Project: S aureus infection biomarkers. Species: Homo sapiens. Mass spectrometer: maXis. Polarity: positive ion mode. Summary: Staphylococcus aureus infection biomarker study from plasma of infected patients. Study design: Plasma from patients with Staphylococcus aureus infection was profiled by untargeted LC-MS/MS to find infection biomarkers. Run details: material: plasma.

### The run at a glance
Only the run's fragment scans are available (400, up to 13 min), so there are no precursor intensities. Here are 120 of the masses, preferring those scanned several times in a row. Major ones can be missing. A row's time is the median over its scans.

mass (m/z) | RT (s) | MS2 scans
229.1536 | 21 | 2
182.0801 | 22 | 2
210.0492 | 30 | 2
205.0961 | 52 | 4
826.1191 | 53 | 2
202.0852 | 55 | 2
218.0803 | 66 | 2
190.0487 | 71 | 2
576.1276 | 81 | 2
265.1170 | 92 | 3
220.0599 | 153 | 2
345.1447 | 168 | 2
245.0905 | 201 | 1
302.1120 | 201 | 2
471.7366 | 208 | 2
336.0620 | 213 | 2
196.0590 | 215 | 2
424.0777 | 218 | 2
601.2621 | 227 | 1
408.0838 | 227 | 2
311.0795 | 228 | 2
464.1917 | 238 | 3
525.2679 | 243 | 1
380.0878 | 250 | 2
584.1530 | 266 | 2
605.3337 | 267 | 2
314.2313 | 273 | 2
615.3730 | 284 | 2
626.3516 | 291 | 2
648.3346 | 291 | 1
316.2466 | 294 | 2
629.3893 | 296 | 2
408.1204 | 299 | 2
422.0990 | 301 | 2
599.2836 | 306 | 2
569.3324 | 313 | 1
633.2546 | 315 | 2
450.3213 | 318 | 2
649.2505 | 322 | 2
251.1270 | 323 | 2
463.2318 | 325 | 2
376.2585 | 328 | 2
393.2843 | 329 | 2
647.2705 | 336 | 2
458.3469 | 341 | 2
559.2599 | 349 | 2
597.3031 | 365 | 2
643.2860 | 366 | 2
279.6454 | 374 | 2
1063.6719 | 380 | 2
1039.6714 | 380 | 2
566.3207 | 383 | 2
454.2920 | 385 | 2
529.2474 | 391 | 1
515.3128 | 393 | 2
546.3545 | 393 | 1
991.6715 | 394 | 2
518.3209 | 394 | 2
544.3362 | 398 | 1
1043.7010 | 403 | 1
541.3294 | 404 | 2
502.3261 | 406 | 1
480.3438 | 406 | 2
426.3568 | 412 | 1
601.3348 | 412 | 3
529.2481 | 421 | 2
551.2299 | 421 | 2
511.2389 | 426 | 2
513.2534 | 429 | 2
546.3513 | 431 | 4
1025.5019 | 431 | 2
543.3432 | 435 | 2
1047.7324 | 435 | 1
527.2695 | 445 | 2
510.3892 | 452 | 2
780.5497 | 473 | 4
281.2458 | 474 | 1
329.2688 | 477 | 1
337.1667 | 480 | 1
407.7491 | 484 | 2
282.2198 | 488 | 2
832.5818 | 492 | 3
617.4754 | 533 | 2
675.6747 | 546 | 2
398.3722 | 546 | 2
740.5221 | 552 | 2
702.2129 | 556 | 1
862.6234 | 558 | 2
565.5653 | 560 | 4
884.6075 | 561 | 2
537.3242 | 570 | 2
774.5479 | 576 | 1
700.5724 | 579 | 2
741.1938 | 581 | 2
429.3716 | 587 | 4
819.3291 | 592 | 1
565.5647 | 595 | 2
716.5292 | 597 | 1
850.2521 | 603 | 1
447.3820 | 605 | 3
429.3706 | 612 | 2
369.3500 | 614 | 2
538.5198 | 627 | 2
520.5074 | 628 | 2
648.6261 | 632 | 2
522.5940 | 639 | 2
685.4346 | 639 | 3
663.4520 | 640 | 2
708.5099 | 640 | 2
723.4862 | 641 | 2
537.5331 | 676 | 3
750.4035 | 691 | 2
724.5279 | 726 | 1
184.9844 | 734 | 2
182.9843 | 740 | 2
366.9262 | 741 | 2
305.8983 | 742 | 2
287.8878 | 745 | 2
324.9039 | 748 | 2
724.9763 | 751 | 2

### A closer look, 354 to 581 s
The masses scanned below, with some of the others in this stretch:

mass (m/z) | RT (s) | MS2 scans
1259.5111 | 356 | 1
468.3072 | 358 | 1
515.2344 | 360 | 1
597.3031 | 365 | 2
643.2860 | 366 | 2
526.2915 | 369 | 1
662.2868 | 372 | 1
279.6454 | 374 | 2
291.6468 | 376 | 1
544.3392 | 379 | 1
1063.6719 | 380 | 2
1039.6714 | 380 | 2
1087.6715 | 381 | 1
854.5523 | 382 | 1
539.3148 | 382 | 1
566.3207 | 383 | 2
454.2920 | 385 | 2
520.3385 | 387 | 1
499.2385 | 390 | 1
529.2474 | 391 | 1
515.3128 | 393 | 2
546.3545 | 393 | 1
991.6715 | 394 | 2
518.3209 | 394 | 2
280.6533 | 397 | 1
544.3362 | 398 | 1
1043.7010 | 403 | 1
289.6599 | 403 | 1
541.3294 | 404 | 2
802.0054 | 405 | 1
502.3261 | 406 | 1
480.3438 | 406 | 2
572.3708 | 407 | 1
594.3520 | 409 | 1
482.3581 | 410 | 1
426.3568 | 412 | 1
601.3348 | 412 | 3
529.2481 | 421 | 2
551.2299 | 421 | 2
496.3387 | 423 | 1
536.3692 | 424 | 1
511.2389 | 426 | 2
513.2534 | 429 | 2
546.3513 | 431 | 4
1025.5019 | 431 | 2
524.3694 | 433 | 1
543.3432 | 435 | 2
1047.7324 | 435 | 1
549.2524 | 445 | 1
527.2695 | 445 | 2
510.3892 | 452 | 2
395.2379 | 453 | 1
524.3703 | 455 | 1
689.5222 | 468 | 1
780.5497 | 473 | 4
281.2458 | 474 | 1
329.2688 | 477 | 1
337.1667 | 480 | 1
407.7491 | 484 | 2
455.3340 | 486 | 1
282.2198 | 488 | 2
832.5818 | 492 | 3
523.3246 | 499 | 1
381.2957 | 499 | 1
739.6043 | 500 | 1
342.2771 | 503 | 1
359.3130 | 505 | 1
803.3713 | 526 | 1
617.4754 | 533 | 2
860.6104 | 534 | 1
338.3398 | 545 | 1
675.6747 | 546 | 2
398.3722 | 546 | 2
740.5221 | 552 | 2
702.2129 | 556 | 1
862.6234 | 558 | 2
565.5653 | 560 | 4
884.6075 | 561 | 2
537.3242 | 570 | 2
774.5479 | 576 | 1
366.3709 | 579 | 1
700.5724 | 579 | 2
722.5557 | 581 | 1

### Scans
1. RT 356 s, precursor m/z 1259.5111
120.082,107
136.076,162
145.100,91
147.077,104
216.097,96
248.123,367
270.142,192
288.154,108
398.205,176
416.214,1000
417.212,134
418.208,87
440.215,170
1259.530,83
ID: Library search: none. No formula scored well. Low-mass fragments fit 145.100 C11H13+.

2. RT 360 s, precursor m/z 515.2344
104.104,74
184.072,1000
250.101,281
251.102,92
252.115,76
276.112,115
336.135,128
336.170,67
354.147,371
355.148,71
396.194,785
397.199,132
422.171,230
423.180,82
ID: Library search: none. No formula scored well.

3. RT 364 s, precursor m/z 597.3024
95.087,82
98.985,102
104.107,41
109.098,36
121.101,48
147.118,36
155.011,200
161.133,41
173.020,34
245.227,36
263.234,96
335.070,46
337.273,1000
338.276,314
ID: Tentatively the lipid LPI 18:2 (C27H49O12P, [M+H]+).

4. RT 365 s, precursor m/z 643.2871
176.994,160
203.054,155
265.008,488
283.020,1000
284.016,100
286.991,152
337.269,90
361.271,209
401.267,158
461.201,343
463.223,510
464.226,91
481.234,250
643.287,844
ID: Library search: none. No formula scored well. Neutral losses: C6H10O5 to 481.234, C6H12O6 to 463.223.

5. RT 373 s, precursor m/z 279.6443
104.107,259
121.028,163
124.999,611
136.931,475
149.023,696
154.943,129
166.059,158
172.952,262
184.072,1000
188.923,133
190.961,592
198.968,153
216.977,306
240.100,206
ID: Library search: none. No formula scored well.

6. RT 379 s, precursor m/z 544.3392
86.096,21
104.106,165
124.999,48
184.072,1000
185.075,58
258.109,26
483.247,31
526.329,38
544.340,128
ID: [M+H]+ of LPC 20:4, C28H50NO7P (rule-based lipid annotation).

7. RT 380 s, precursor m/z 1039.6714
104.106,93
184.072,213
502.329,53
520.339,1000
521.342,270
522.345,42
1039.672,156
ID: Best ion formula, uncertain: C52H101N2O14P2+. Much of the strong signal is not assigned to this ion.

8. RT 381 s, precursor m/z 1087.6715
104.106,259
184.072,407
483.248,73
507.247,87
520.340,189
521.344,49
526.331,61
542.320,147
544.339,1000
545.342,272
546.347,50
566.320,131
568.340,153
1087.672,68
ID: Elutes with scan 6, and the two masses fit one molecule, C28H50NO7P, as [M+H]+ there and [2M+H]+ here. The ion is then C56H101N2O14P2+.

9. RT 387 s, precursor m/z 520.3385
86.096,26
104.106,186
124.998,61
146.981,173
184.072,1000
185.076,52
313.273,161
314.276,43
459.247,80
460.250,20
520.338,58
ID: Tentatively the lipid LPC 18:2 (C26H50NO7P, [M+H]+).

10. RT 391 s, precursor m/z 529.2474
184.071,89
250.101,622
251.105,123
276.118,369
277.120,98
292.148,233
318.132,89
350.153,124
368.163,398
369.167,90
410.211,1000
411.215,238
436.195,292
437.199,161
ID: Likely COC(=O)CC(O)CCn1c(-c2ccc(F)cc2)c(-c2ccccc2)c(C(=O)Nc2ccccc2)c1C(C)C (C32H33FN2O4, [M+H]+).
Candidates for C32H33FN2O4 [M+H]+, with the chance of each: COC(=O)CC(O)CCn1c(-c2ccc(F)cc2)c(-c2ccccc2)c(C(=O)Nc2ccccc2)c1C(C)C 75%; none of these 25%

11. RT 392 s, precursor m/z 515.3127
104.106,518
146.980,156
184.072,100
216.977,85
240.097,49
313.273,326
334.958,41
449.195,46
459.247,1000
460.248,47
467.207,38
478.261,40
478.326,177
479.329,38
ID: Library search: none. No formula scored well. Neutral losses: C4H8 to 459.247. Low-mass fragments fit 104.106 C5H14NO+.

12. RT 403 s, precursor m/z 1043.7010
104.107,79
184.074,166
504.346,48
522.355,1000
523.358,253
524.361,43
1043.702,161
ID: The ion is C52H105N2O14P2+. Much of the strong signal is not assigned to this ion.

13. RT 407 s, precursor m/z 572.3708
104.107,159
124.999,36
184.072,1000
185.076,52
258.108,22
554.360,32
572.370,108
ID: Level 3: LPC 22:4 | C30H54NO7P | [M+H]+. Double-bond position and branching are not determined.

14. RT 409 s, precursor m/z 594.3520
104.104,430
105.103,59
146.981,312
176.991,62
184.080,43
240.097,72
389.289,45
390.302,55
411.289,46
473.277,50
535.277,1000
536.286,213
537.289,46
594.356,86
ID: Comes out with scan 13, and together they fit one molecule, C30H54NO7P, as [M+H]+ there and [M+Na]+ here. Tentatively the lipid LPC 22:4 (C30H54NO7P, [M+Na]+).

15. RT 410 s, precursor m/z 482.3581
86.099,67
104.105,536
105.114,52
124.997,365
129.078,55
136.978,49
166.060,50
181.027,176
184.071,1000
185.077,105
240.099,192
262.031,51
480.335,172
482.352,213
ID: The ion is C24H53NO6P+. This scan alone may not settle the call. Much of the strong signal is not assigned to this ion.

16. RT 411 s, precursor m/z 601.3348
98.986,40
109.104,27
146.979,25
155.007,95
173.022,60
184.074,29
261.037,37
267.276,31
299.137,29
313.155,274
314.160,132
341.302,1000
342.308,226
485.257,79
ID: Probably LPI 18:0, C27H53O12P, as [M+H]+.

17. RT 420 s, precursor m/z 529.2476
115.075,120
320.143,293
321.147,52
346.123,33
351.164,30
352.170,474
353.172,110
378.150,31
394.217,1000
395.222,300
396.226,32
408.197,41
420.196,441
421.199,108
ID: Ion C32H34FN2O4+, likely [M+H]+ of C32H33FN2O4; structure open.
Candidates for C32H33FN2O4 [M+H]+, with the chance of each: COC(=O)CCCCn1c(-c2ccc(F)cc2)c(-c2ccccc2)c(C(=O)Nc2ccc(O)cc2)c1C(C)C (in silico) 11%; COC(=O)CCCCn1c(-c2ccc(F)cc2)c(-c2ccccc2)c(C(=O)Nc2ccccc2O)c1C(C)C (in silico) 4%; none of these 85%

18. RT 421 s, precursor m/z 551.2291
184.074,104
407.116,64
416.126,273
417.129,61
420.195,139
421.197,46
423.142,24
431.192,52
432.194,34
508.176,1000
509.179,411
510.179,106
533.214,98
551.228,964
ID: Appears at about the same time as scan 17, and together they fit one molecule, C32H33FN2O4, as [M+H]+ there and [M+Na]+ here. So this ion is probably C32H33FN2NaO4+.

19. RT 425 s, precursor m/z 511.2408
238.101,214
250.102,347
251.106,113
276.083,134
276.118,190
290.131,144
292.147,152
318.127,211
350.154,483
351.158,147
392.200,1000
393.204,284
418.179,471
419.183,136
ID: Best ion formula, uncertain: C32H32FN2O3+. This scan alone may not settle the call.
Candidates, with the chance of each: COC(=O)CC(O)CCn1c(-c2ccc(F)cc2)c(-c2ccccc2)c(C(=O)Nc2ccccc2)c1C(C)C as [M+H-H2O]+ 28%; CC(C)c1c(C(=O)Nc2ccccc2)c(-c2ccccc2)c(-c2ccc(F)cc2)n1CCC1CCC(=O)O1 as [M+H]+ 9%; none of these 63%

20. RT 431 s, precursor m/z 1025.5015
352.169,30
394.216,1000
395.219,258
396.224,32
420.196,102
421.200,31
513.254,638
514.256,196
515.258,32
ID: Ion C64H67F2N4O6+, likely [2M+H]+ of C32H33FN2O3; structure open. This ion alone may not settle the call.

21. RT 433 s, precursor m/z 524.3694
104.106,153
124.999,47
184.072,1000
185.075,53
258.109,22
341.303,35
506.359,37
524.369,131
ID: [M+H]+ of LPC 18:0, C26H54NO7P (rule-based lipid annotation).

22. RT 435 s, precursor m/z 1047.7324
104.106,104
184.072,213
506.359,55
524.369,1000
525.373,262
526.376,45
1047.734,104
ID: Appears at about the same time as scan 21, and together they fit one molecule, C26H54NO7P, as [M+H]+ there and [2M+H]+ here. The ion is then C52H109N2O14P2+.

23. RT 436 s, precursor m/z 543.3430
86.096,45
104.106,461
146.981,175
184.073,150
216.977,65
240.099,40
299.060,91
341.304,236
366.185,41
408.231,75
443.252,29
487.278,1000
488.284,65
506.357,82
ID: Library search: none. No formula scored well. Neutral losses: C4H8 to 487.278. Low-mass fragments fit 104.106 C5H14NO+.

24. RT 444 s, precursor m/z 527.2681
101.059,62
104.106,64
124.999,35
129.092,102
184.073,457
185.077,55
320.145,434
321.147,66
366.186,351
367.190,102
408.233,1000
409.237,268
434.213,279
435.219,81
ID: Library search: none. No formula scored well. Low-mass fragments fit 104.106 C5H14NO+, 101.059 C5H9O2+.

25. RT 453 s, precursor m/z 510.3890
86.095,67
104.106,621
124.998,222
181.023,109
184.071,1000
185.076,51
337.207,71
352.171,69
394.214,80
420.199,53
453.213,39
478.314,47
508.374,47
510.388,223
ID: Ion C26H57NO6P+, likely [M+H]+ of C26H56NO6P; structure open. Class: Glycerophospholipids. This scan alone may not settle the call.

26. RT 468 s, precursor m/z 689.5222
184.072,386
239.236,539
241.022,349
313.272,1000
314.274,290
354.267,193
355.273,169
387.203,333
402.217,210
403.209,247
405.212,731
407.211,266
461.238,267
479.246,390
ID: Best ion formula, uncertain: C37H74N2O7P+. This scan alone may not settle the call.

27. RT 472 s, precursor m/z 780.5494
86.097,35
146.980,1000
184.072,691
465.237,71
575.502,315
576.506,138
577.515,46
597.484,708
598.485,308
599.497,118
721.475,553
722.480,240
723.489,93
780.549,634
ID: Ion C42H80NNaO8P+, likely [M+Na]+ of C42H80NO8P; structure open.

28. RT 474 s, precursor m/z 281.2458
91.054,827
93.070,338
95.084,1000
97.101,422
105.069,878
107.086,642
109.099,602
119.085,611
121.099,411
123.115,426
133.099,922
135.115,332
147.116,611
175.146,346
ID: The ion is C18H33O2+. Class: Fatty Acyls. This scan alone may not settle the call.

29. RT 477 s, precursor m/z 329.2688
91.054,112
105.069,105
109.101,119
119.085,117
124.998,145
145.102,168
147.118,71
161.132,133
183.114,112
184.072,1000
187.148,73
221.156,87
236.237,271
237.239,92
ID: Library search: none. No formula scored well. Low-mass fragments fit 119.085 C9H11+, 109.101 C8H13+, 105.069 C8H9+, 91.054 C7H7+.

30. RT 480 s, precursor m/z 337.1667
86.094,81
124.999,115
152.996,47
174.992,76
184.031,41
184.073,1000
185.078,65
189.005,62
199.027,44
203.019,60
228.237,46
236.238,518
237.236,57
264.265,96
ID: Likely metal adduct ion. This scan alone may not settle the call.

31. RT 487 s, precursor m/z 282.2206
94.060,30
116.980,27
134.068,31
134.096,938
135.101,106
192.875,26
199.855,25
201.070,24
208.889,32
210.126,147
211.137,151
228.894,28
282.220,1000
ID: Ion C20H28N+, likely [M+H]+ of C20H27N; structure open. Class: Benzene and substituted derivatives. This scan alone may not settle the call.
Candidates for C20H27N [M+H]+, with the chance of each: N-phenyl-4-(2,4,4-trimethylpentan-2-yl)aniline, CC(C)(C)CC(C)(C)c1ccc(Nc2ccccc2)cc1 29%; DBDPA, CC(C)(C)c1ccc(Nc2ccc(C(C)(C)C)cc2)cc1 3%; none of these 68%

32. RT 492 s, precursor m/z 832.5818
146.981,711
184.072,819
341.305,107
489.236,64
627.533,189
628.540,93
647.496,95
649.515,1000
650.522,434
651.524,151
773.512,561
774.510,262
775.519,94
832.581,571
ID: Best ion formula, uncertain: C46H84NNaO8P+. Class: Glycerophospholipids.

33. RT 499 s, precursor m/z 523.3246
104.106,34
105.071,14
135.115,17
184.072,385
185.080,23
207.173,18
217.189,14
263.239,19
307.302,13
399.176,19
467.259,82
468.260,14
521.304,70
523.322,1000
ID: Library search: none. No formula scored well. Neutral losses: C4H8 to 467.259. Low-mass fragments fit 104.106 C5H14NO+.

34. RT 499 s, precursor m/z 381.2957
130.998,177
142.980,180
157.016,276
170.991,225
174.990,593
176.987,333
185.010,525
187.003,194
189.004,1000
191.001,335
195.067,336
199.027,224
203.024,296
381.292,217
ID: Best ion formula, uncertain: C21H42NaO4+. This ion alone may not settle the call. Much of the strong signal is not assigned to this ion.

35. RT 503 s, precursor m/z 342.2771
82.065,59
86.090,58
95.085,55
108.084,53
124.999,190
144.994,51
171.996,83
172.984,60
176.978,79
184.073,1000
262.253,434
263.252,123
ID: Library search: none. No formula scored well. Low-mass fragments fit 95.085 C7H11+, 82.065 C5H8N+.

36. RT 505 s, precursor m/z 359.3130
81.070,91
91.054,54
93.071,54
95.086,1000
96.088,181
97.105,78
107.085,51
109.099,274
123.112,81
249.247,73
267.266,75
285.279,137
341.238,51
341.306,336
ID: Best ion formula, uncertain: C21H43O4+. This scan alone may not settle the call.

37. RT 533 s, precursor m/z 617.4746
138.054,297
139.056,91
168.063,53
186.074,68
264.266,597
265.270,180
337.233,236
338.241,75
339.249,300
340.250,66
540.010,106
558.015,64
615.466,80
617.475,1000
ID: Best ion formula, uncertain: C36H66NaO6+. This scan alone may not settle the call.

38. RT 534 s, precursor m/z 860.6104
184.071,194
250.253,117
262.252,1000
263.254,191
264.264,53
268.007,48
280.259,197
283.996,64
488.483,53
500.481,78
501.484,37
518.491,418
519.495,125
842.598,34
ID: Tentatively the lipid Hex2Cer 34:2;O2 (C46H85NO13, [M+H]+).

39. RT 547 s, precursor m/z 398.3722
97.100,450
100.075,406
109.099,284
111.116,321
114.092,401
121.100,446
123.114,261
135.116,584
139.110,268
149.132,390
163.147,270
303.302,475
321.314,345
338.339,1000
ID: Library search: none. Ranked ion formulas (unconfirmed): C23H48N3O2+ 0.19. Low-mass fragments fit 149.132 C11H17+, 135.116 C10H15+, 121.100 C9H13+, 111.116 C8H15+, 97.100 C7H13+.

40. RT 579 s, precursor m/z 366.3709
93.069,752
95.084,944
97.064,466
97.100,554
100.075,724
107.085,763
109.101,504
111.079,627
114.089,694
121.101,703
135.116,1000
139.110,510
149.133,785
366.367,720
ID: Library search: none. No formula scored well. Low-mass fragments fit 135.116 C10H15+, 121.101 C9H13+, 107.085 C8H11+, 95.084 C7H11+, 93.069 C7H9+.

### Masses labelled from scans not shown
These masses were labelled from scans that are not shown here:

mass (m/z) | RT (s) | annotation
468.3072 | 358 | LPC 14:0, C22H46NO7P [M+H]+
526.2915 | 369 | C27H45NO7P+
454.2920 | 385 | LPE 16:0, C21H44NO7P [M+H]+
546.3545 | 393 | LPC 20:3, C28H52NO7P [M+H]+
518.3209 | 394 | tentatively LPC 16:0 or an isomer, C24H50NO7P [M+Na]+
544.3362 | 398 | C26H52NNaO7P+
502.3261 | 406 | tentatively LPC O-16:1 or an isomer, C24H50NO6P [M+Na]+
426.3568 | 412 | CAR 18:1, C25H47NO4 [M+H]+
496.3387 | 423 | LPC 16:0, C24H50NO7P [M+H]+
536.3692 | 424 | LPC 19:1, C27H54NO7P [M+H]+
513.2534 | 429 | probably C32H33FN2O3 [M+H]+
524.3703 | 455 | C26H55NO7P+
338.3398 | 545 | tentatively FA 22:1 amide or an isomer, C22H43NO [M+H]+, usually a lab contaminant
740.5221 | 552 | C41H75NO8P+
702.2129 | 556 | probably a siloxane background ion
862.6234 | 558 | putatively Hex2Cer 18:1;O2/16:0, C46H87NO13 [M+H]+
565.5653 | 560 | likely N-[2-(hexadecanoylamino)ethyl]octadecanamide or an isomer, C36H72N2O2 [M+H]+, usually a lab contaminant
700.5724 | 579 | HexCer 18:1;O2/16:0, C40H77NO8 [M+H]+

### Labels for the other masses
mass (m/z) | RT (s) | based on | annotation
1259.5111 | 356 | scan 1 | unknown
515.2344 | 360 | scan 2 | unknown
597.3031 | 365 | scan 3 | tentatively LPI 18:2, C27H49O12P [M+H]+
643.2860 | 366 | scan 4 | unknown
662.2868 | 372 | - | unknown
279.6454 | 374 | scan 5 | unknown
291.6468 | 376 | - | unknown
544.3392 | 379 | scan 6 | LPC 20:4, C28H50NO7P [M+H]+
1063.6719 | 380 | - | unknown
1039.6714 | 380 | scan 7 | tentatively C52H101N2O14P2+ (the spectrum may be mixed)
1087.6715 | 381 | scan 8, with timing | probably [2M+H]+ of the molecule that gives 544.3392 (LPC 20:4)
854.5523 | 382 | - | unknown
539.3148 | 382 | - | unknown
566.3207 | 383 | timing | probably [M+Na]+ of the molecule that gives 544.3392 (LPC 20:4)
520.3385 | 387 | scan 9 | tentatively LPC 18:2, C26H50NO7P [M+H]+
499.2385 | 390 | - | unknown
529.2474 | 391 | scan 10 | likely COC(=O)CC(O)CCn1c(-c2ccc(F)cc2)c(-c2ccccc2)c(C(=O)Nc2ccccc2)c1C(C)C, C32H33FN2O4 [M+H]+
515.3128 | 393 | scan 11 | unknown
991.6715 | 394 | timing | probably [2M+H]+ of the molecule that gives 518.3209 (tentatively LPC 16:0 or an isomer)
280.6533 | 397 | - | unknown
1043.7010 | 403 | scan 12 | probably C52H105N2O14P2+ (the spectrum may be mixed)
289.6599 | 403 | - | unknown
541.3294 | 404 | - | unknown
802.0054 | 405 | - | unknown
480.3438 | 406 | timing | probably [M+H]+ of the molecule that gives 502.3261 (tentatively LPC O-16:1 or an isomer)
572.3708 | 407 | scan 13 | LPC 22:4, C30H54NO7P [M+H]+
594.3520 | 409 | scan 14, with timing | probably [M+Na]+ of the molecule that gives 572.3708 (LPC 22:4)
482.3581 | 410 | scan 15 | probably C24H53NO6P+ (the spectrum may be mixed)
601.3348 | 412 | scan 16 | likely LPI 18:0, C27H53O12P [M+H]+
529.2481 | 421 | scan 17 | probably C32H33FN2O4 [M+H]+
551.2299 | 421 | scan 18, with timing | probably [M+Na]+ of the molecule that gives 529.2481 (C32H33FN2O4)
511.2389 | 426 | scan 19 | tentatively C32H32FN2O3+
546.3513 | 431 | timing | probably [M+Na]+ of the molecule that gives 524.3694 (LPC 18:0)
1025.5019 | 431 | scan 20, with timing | probably [2M+H]+ of the molecule that gives 513.2534 (C32H33FN2O3)
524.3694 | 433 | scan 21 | LPC 18:0, C26H54NO7P [M+H]+
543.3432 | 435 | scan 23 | unknown
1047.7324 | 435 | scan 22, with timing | probably [2M+H]+ of the molecule that gives 524.3694 (LPC 18:0)
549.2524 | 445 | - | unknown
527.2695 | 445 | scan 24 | unknown
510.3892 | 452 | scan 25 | probably C26H56NO6P [M+H]+
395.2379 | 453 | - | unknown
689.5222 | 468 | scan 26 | tentatively C37H74N2O7P+
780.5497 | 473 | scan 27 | probably C42H80NO8P [M+Na]+
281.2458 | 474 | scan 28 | probably C18H33O2+
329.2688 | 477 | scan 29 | unknown
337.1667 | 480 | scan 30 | probably a metal adduct ion
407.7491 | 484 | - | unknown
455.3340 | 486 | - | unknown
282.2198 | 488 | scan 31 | probably C20H27N [M+H]+
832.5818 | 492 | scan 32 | tentatively C46H84NNaO8P+
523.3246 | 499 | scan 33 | unknown
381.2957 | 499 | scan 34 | tentatively C21H42NaO4+ (the spectrum may be mixed)
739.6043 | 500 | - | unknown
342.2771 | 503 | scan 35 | unknown
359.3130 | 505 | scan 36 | tentatively C21H43O4+
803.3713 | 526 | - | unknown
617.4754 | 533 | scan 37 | tentatively C36H66NaO6+
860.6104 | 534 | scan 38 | tentatively Hex2Cer 34:2;O2, C46H85NO13 [M+H]+
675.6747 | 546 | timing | probably [2M+H]+ of the molecule that gives 338.3398 (tentatively FA 22:1 amide or an isomer), usually a lab contaminant
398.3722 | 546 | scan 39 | unknown
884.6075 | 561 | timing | probably [M+Na]+ of the molecule that gives 862.6234 (putatively Hex2Cer 18:1;O2/16:0)
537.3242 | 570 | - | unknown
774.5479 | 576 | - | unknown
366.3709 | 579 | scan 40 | unknown
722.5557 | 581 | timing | probably [M+Na]+ of the molecule that gives 700.5724 (HexCer 18:1;O2/16:0)

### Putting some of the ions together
- At 379 s, 3 masses probably come from one molecule, LPC 20:4 (C28H50NO7P): 544.3392 [M+H]+, 566.3207 [M+Na]+ and 1087.6715 [2M+H]+.
- At 394 s, 2 masses probably come from one molecule, tentatively LPC 16:0 or an isomer (C24H50NO7P): 518.3209 [M+Na]+ and 991.6715 [2M+H]+.
- At 406 s, 2 masses probably come from one molecule, tentatively LPC O-16:1 or an isomer (C24H50NO6P): 502.3261 [M+Na]+ and 480.3438 [M+H]+.
- At 407 s, 2 masses probably come from one molecule, LPC 22:4 (C30H54NO7P): 572.3708 [M+H]+ and 594.3520 [M+Na]+.
- At 421 s, 2 masses probably come from one molecule, C32H33FN2O4: 529.2481 [M+H]+ and 551.2299 [M+Na]+.
- At 429 s, 2 masses probably come from one molecule, C32H33FN2O3: 513.2534 [M+H]+ and 1025.5019 [2M+H]+.
- At 433 s, 3 masses probably come from one molecule, LPC 18:0 (C26H54NO7P): 524.3694 [M+H]+, 546.3513 [M+Na]+ and 1047.7324 [2M+H]+.
- At 545 s, 2 masses probably come from one molecule, tentatively FA 22:1 amide or an isomer (C22H43NO), usually a lab contaminant: 338.3398 [M+H]+ and 675.6747 [2M+H]+.
- At 558 s, 2 masses probably come from one molecule, putatively Hex2Cer 18:1;O2/16:0 (C46H87NO13): 862.6234 [M+H]+ and 884.6075 [M+Na]+.
- At 579 s, 2 masses probably come from one molecule, HexCer 18:1;O2/16:0 (C40H77NO8): 700.5724 [M+H]+ and 722.5557 [M+Na]+.